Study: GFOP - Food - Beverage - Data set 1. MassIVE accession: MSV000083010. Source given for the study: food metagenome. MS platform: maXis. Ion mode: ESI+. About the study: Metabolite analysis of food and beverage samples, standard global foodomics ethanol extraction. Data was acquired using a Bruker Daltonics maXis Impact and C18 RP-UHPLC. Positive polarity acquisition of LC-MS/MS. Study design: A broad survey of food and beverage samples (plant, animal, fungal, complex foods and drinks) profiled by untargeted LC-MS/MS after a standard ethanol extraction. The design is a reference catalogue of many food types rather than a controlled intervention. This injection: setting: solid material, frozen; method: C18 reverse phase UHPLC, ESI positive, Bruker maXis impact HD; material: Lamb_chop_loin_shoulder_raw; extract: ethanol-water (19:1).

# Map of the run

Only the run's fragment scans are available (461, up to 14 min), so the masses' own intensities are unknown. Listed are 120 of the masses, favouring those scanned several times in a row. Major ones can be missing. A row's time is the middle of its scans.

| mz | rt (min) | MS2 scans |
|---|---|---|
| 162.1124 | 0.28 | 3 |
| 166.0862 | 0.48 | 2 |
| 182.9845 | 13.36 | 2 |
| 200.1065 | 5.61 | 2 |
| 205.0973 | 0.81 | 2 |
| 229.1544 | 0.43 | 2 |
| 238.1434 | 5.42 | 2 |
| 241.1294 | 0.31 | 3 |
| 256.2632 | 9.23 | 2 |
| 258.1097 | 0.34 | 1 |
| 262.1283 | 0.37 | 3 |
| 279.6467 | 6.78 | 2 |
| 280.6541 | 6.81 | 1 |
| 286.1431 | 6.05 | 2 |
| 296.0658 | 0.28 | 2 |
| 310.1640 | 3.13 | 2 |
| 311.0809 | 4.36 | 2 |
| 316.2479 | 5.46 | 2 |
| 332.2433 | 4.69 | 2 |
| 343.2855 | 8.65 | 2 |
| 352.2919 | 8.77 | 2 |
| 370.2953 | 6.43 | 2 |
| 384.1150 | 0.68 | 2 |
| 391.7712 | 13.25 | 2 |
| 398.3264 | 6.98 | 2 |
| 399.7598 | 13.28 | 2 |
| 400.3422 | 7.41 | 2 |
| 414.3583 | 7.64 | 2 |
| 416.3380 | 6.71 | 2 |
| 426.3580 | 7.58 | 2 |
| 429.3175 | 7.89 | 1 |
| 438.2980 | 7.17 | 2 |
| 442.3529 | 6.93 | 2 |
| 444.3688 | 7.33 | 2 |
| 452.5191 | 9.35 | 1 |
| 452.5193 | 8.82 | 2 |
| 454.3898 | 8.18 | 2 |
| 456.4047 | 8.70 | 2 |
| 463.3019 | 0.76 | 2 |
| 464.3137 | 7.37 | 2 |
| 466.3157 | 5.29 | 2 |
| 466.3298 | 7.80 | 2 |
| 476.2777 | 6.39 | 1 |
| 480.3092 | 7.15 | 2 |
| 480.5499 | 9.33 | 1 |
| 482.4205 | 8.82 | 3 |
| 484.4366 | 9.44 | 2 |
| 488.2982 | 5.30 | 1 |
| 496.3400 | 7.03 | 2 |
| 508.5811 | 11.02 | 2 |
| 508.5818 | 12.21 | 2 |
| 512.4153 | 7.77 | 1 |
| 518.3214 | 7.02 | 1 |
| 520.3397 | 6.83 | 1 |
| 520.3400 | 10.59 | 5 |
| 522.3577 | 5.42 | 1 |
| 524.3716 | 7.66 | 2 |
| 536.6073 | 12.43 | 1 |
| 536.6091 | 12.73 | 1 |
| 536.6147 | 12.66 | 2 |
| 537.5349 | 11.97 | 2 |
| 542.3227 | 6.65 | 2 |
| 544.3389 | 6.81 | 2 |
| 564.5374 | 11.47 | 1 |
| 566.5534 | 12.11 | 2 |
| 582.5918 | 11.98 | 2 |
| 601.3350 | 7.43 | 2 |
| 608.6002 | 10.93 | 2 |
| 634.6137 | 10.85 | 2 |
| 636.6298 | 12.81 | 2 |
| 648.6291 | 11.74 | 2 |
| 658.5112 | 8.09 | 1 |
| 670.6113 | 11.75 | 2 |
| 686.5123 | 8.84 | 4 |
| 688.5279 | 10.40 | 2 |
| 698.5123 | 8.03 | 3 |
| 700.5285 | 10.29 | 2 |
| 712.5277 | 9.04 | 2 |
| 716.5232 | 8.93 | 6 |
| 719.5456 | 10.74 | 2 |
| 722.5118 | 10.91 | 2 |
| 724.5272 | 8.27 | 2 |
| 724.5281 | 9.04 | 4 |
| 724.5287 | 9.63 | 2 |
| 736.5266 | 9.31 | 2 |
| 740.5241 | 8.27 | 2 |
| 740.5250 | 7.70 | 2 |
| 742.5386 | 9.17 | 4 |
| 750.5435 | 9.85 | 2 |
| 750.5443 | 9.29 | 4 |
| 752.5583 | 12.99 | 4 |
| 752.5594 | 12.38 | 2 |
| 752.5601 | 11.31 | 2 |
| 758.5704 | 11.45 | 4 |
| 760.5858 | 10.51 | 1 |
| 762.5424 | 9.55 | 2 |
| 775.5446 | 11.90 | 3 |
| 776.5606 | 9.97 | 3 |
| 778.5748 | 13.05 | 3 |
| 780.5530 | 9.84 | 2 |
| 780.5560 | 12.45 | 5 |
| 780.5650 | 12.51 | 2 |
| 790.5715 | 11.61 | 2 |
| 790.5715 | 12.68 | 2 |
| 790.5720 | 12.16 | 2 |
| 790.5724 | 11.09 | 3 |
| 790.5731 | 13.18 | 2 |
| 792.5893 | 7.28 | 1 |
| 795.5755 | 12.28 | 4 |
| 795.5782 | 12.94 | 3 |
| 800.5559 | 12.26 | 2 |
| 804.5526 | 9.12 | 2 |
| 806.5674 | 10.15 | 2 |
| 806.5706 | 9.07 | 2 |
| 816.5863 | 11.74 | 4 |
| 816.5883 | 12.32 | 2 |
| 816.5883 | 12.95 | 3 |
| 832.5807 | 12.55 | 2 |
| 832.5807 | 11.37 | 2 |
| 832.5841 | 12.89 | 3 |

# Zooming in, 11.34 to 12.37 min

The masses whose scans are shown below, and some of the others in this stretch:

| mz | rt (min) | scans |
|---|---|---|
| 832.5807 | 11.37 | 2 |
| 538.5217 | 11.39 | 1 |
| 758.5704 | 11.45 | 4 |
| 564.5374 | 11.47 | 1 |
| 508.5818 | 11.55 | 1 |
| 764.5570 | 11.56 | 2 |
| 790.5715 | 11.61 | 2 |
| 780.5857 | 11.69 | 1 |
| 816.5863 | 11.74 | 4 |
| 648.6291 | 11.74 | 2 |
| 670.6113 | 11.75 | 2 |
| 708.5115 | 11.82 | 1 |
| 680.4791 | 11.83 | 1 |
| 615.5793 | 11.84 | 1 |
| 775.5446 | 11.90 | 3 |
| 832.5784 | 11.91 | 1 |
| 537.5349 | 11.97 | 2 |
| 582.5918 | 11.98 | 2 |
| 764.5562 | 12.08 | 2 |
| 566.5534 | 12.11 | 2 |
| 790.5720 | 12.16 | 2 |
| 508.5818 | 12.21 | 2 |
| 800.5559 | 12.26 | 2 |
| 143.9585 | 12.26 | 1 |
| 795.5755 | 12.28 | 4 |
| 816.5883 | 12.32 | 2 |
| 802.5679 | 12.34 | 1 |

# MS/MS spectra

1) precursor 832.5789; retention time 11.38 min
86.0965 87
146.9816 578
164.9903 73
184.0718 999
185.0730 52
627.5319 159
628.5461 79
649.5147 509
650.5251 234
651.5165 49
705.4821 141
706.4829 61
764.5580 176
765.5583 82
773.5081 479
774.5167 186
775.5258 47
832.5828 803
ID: Tentative composition C46H84NNaO8P+. Likely class: Glycerophospholipids.
Fragment ions:
  86.0965: C5H12N+
  146.9816: C2H5NaO4P+
  628.5461: C44H70NO+
  773.5081: C43H75NaO8P+ (loss of C3H9N)
  774.5167: C43H76NaO8P+•
  775.5258: C43H77NaO8P+ (loss of C3H7N)
  832.5828: C46H84NNaO8P+ (precursor)

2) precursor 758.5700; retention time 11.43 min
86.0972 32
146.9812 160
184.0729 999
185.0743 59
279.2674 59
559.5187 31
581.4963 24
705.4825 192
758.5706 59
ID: Ion C42H81NO8P+, likely [M+H]+ of C42H80NO8P; structure open. Likely class: Glycerophospholipids. This scan alone may not settle the call.
Fragment ions:
  279.2674: C19H35O+
  758.5706: C42H81NO8P+ (precursor)

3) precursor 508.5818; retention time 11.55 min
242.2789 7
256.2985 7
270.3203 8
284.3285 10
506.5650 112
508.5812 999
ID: The ion is C35H74N+.

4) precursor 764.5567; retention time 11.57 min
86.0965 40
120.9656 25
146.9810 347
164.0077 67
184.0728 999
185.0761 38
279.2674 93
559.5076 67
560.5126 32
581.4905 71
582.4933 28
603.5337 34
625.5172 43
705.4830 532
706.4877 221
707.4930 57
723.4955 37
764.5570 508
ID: Tentative composition C42H80NNaO7P+.
Fragment ions:
  146.9810: C2H5NaO4P+
  164.0077: C2H8NNaO4P+
  279.2674: C19H35O+
  705.4830: C39H71NaO7P+ (loss of C3H9N)
  764.5570: C42H80NNaO7P+ (precursor)

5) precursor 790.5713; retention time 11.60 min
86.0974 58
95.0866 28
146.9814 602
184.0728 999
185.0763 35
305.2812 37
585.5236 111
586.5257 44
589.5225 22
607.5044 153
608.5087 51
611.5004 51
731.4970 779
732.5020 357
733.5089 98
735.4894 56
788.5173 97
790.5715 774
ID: Tentative composition C44H82NNaO7P+. Likely class: Glycerophospholipids.
Fragment ions:
  146.9814: C2H5NaO4P+
  731.4970: C41H73NaO7P+ (loss of C3H9N)
  790.5715: C44H82NNaO7P+ (precursor)

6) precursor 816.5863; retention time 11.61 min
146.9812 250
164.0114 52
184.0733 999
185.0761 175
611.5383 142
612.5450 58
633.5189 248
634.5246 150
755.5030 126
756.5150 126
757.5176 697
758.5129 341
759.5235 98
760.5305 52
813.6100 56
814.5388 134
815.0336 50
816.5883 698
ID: Tentative composition C46H84NNaO7P+. Likely class: Glycerophospholipids. This scan alone may not settle the call.
Fragment ions:
  146.9812: C2H5NaO4P+
  816.5883: C46H84NNaO7P+ (precursor)

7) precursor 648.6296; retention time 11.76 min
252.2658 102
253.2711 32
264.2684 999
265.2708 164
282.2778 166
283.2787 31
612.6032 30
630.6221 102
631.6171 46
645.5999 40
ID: Cer 18:1;O2/24:1, C42H81NO3, [M+H]+; ceramide by its class-specific fragments. Double-bond positions are not determined.
Fragment ions:
  264.2684: C18H34N+
  282.2778: C18H36NO+

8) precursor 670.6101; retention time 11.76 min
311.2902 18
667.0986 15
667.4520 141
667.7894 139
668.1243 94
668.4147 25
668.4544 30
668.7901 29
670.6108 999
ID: Comes out with scan 7, and the two masses fit one molecule, C42H81NO3, as [M+H]+ there and [M+Na]+ here. So this ion is probably C42H81NNaO3+.

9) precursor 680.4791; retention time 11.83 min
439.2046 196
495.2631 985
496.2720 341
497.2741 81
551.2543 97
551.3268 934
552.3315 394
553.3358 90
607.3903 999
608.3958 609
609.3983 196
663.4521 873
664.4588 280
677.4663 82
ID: Likely Tris(2,4-di-tert-butylphenyl)phosphate, CC(C)(C)c1ccc(OP(=O)(Oc2ccc(C(C)(C)C)cc2C(C)(C)C)Oc2ccc(C(C)(C)C)cc2C(C)(C)C)c(C(C)(C)C)c1 (C42H63O4P, [M+NH4]+). Likely class: Organic phosphoric acids and derivatives.
Fragment ions:
  439.2046: C26H32O4P+
  495.2631: C30H40O4P+
  496.2720: C30H41O4P+•
  551.3268: C34H48O4P+
  607.3903: C38H56O4P+ (loss of C4H11N)
  608.3958: C38H57O4P+•
  663.4521: C42H64O4P+ (loss of NH3)
  664.4588: C42H65O4P+•
Candidates for C42H63O4P [M+NH4]+, with the chance of each:
  0.80 Tris(2,4-di-tert-butylphenyl)phosphate, CC(C)(C)c1ccc(OP(=O)(Oc2ccc(C(C)(C)C)cc2C(C)(C)C)Oc2ccc(C(C)(C)C)cc2C(C)(C)C)c(C(C)(C)C)c1
  0.20 none of these

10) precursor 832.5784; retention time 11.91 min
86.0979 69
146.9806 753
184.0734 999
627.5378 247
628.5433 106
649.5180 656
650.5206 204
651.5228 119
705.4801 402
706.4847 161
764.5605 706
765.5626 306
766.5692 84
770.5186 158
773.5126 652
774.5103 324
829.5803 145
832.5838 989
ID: Tentative composition C46H84NNaO8P+. Likely class: Glycerophospholipids.
Fragment ions:
  627.5378: C44H69NO+•
  705.4801: C39H71NaO7P+
  764.5605: C44H79NO7P+ (loss of C2H5NaO)
  766.5692: C42H82NNaO7P+ (loss of C4H2O)
  832.5838: C46H84NNaO8P+ (precursor)

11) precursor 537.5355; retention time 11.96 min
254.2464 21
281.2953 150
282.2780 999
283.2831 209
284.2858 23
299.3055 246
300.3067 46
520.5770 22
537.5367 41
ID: [M+H]+ of C34H68N2O2; a weak lead is N-[2-(hexadecanoylamino)ethyl]hexadecanamide, CCCCCCCCCCCCCCCC(=O)NCCNC(=O)CCCCCCCCCCCCCCC or something close to it. Likely class: Fatty Acyls.
Fragment ions:
  281.2953: C18H37N2+
  282.2780: C18H36NO+
  299.3055: C18H39N2O+
  537.5367: C34H69N2O2+ (precursor)

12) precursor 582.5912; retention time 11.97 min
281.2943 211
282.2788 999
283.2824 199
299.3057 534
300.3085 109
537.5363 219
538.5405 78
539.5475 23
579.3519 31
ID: [M+NH4]+ of C36H72N2O2; probably N-[2-(hexadecanoylamino)ethyl]octadecanamide, CCCCCCCCCCCCCCCCCC(=O)NCCNC(=O)CCCCCCCCCCCCCCC or a near isomer.
Fragment ions:
  281.2943: C18H37N2+
  282.2788: C18H36NO+
  299.3057: C18H39N2O+
  537.5363: C34H69N2O2+ (loss of C2H7N)

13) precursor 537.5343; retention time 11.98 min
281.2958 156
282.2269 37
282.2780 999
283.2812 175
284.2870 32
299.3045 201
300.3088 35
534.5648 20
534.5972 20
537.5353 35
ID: [M+H]+ of C34H68N2O2; a weak lead is N-[2-(hexadecanoylamino)ethyl]hexadecanamide, CCCCCCCCCCCCCCCC(=O)NCCNC(=O)CCCCCCCCCCCCCCC or something close to it. Likely class: Fatty Acyls.
Fragment ions:
  281.2958: C18H37N2+
  282.2780: C18H36NO+
  299.3045: C18H39N2O+
  537.5353: C34H69N2O2+ (precursor)

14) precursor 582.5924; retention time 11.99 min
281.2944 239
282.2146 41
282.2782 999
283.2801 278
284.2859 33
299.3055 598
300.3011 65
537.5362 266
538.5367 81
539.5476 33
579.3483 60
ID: [M+NH4]+ of C36H72N2O2; probably N-[2-(hexadecanoylamino)ethyl]octadecanamide, CCCCCCCCCCCCCCCCCC(=O)NCCNC(=O)CCCCCCCCCCCCCCC or a near isomer.
Fragment ions:
  281.2944: C18H37N2+
  282.2782: C18H36NO+
  299.3055: C18H39N2O+
  300.3011: C17H38N3O+
  537.5362: C34H69N2O2+ (loss of C2H7N)

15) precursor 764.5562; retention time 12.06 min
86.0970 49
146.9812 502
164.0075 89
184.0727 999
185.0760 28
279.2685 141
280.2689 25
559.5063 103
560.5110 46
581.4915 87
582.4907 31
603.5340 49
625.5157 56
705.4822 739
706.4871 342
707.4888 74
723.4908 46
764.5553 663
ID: Tentative composition C42H80NNaO7P+.
Fragment ions:
  86.0970: C5H12N+
  146.9812: C2H5NaO4P+
  164.0075: C2H8NNaO4P+
  279.2685: C19H35O+
  705.4822: C39H71NaO7P+ (loss of C3H9N)
  764.5553: C42H80NNaO7P+ (precursor)

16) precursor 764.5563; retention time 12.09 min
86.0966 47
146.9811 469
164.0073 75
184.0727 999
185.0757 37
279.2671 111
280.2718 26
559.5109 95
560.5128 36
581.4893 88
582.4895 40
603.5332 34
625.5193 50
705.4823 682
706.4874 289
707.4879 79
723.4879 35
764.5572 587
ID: Tentative composition C42H80NNaO7P+.
Fragment ions:
  86.0966: C5H12N+
  146.9811: C2H5NaO4P+
  164.0073: C2H8NNaO4P+
  279.2671: C19H35O+
  705.4823: C39H71NaO7P+ (loss of C3H9N)
  764.5572: C42H80NNaO7P+ (precursor)

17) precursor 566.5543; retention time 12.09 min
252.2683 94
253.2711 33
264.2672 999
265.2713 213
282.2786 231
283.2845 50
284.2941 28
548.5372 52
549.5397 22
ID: Tentatively the lipid Cer 36:1;O2 (C36H71NO3, [M+H]+).
Fragment ions:
  252.2683: C17H34N+
  264.2672: C18H34N+
  282.2786: C18H36NO+
  548.5372: C36H70NO2+ (loss of H2O)

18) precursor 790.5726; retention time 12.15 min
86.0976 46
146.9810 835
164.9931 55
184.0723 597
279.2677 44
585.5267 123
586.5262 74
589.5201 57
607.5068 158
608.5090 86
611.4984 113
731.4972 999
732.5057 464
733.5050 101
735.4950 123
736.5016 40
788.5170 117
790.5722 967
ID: Ion C44H82NNaO7P+, likely [M+Na]+ of C44H82NO7P; structure open. Likely class: Glycerophospholipids.
Fragment ions:
  146.9810: C2H5NaO4P+
  164.9931: C2H7NaO5P+
  279.2677: C19H35O+
  589.5201: C38H69O4+
  731.4972: C41H73NaO7P+ (loss of C3H9N)
  732.5057: C41H74NaO7P+•
  790.5722: C44H82NNaO7P+ (precursor)

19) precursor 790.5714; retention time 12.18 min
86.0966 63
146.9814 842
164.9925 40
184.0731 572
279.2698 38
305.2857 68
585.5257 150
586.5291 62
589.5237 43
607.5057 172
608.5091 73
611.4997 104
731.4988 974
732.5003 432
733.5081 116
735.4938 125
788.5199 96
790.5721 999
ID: Ion C44H82NNaO7P+, likely [M+Na]+ of C44H82NO7P; structure open. Likely class: Glycerophospholipids.
Fragment ions:
  86.0966: C5H12N+
  146.9814: C2H5NaO4P+
  164.9925: C2H7NaO5P+
  731.4988: C41H73NaO7P+ (loss of C3H9N)
  790.5721: C44H82NNaO7P+ (precursor)

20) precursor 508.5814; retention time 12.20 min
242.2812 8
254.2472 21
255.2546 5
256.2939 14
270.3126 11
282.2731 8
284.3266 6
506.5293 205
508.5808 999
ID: Tentative composition C35H74N+.

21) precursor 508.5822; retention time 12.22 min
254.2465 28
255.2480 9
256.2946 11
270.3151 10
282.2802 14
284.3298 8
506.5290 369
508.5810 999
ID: Tentative composition C35H74N+. This scan alone may not settle the call.

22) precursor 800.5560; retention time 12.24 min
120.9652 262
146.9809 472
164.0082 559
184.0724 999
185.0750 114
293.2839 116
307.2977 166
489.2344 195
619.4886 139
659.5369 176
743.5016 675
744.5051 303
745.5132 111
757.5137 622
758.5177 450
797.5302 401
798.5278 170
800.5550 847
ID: Tentative composition C45H80NNaO7P+.
Fragment ions:
  146.9809: C2H5NaO4P+
  164.0082: C2H8NNaO4P+
  293.2839: C20H37O+
  757.5137: C43H75NaO7P+ (loss of C2H5N)
  758.5177: C43H76NaO7P+•
  800.5550: C45H80NNaO7P+ (precursor)

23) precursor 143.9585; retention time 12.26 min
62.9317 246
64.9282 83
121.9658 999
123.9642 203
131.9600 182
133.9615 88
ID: Reads as inorganic or metal-containing ion.

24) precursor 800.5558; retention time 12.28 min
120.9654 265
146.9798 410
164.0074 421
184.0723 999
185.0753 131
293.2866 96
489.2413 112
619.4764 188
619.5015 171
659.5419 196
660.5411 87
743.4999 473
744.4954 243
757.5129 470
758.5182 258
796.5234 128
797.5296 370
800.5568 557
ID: Tentative composition C45H80NNaO7P+.
Fragment ions:
  164.0074: C2H8NNaO4P+
  659.5419: C41H74NO3P+•
  743.4999: C42H73NaO7P+ (loss of C3H7N)
  744.4954: C41H72NNaO7P+ (loss of C4H8)
  757.5129: C43H75NaO7P+ (loss of C2H5N)
  758.5182: C43H76NaO7P+•
  800.5568: C45H80NNaO7P+ (precursor)

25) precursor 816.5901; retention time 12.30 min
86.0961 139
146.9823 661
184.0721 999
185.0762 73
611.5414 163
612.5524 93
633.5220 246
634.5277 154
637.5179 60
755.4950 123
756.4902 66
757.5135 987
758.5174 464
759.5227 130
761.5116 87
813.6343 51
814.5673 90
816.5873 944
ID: Tentative composition C46H84NNaO7P+. Likely class: Glycerophospholipids.
Fragment ions:
  86.0961: C5H12N+
  146.9823: C2H5NaO4P+
  612.5524: C44H70N+
  634.5277: C37H74NNaO3P+
  757.5135: C43H75NaO7P+ (loss of C3H9N)
  816.5873: C46H84NNaO7P+ (precursor)

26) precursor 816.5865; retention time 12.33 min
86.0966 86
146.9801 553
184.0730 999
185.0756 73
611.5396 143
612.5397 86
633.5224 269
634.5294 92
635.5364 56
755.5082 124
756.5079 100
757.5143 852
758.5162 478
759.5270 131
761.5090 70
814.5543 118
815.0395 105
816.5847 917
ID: Tentative composition C46H84NNaO7P+. Likely class: Glycerophospholipids.
Fragment ions:
  86.0966: C5H12N+
  757.5143: C43H75NaO7P+ (loss of C3H9N)
  759.5270: C43H77NaO7P+ (loss of C3H7N)
  816.5847: C46H84NNaO7P+ (precursor)

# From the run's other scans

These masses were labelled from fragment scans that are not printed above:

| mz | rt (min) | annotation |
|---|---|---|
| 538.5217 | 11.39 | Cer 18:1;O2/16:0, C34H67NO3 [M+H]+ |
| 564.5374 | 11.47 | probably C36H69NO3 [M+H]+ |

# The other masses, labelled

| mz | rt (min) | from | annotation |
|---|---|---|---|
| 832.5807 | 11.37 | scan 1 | tentatively C46H84NNaO8P+ |
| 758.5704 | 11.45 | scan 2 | probably C42H80NO8P [M+H]+ |
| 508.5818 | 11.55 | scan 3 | probably C35H74N+ |
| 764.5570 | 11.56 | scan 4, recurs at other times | tentatively C42H80NNaO7P+ (perhaps background, or a peak's tail) |
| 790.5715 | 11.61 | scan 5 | tentatively C44H82NNaO7P+ |
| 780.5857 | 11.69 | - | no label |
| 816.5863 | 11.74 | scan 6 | tentatively C46H84NNaO7P+ |
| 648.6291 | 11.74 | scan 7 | Cer 18:1;O2/24:1, C42H81NO3 [M+H]+ |
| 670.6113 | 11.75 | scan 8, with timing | probably [M+Na]+ of the molecule that gives 648.6291 (Cer 18:1;O2/24:1) |
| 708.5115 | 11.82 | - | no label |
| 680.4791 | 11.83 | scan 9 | likely Tris(2,4-di-tert-butylphenyl)phosphate, C42H63O4P [M+NH4]+, usually a lab contaminant |
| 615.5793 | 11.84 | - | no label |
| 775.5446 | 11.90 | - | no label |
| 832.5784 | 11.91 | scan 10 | tentatively C46H84NNaO8P+ |
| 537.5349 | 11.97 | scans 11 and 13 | tentatively N-[2-(hexadecanoylamino)ethyl]hexadecanamide or an isomer, C34H68N2O2 [M+H]+, usually a lab contaminant |
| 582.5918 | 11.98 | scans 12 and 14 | likely N-[2-(hexadecanoylamino)ethyl]octadecanamide or an isomer, C36H72N2O2 [M+NH4]+, usually a lab contaminant |
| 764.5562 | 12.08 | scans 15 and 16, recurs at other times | tentatively C42H80NNaO7P+ (perhaps background, or a peak's tail) |
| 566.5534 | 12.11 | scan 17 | tentatively Cer 36:1;O2, C36H71NO3 [M+H]+ |
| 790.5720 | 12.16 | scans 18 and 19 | probably C44H82NO7P [M+Na]+ |
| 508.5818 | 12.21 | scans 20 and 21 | tentatively C35H74N+ |
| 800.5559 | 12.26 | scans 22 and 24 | tentatively C45H80NNaO7P+ |
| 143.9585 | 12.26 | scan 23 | probably an inorganic or metal-containing ion |
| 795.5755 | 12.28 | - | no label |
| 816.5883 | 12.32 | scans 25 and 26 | tentatively C46H84NNaO7P+ |
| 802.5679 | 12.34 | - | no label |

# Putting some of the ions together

- At 11.74 min, 2 masses probably come from one molecule, Cer 18:1;O2/24:1 (C42H81NO3): 648.6291 [M+H]+ and 670.6113 [M+Na]+.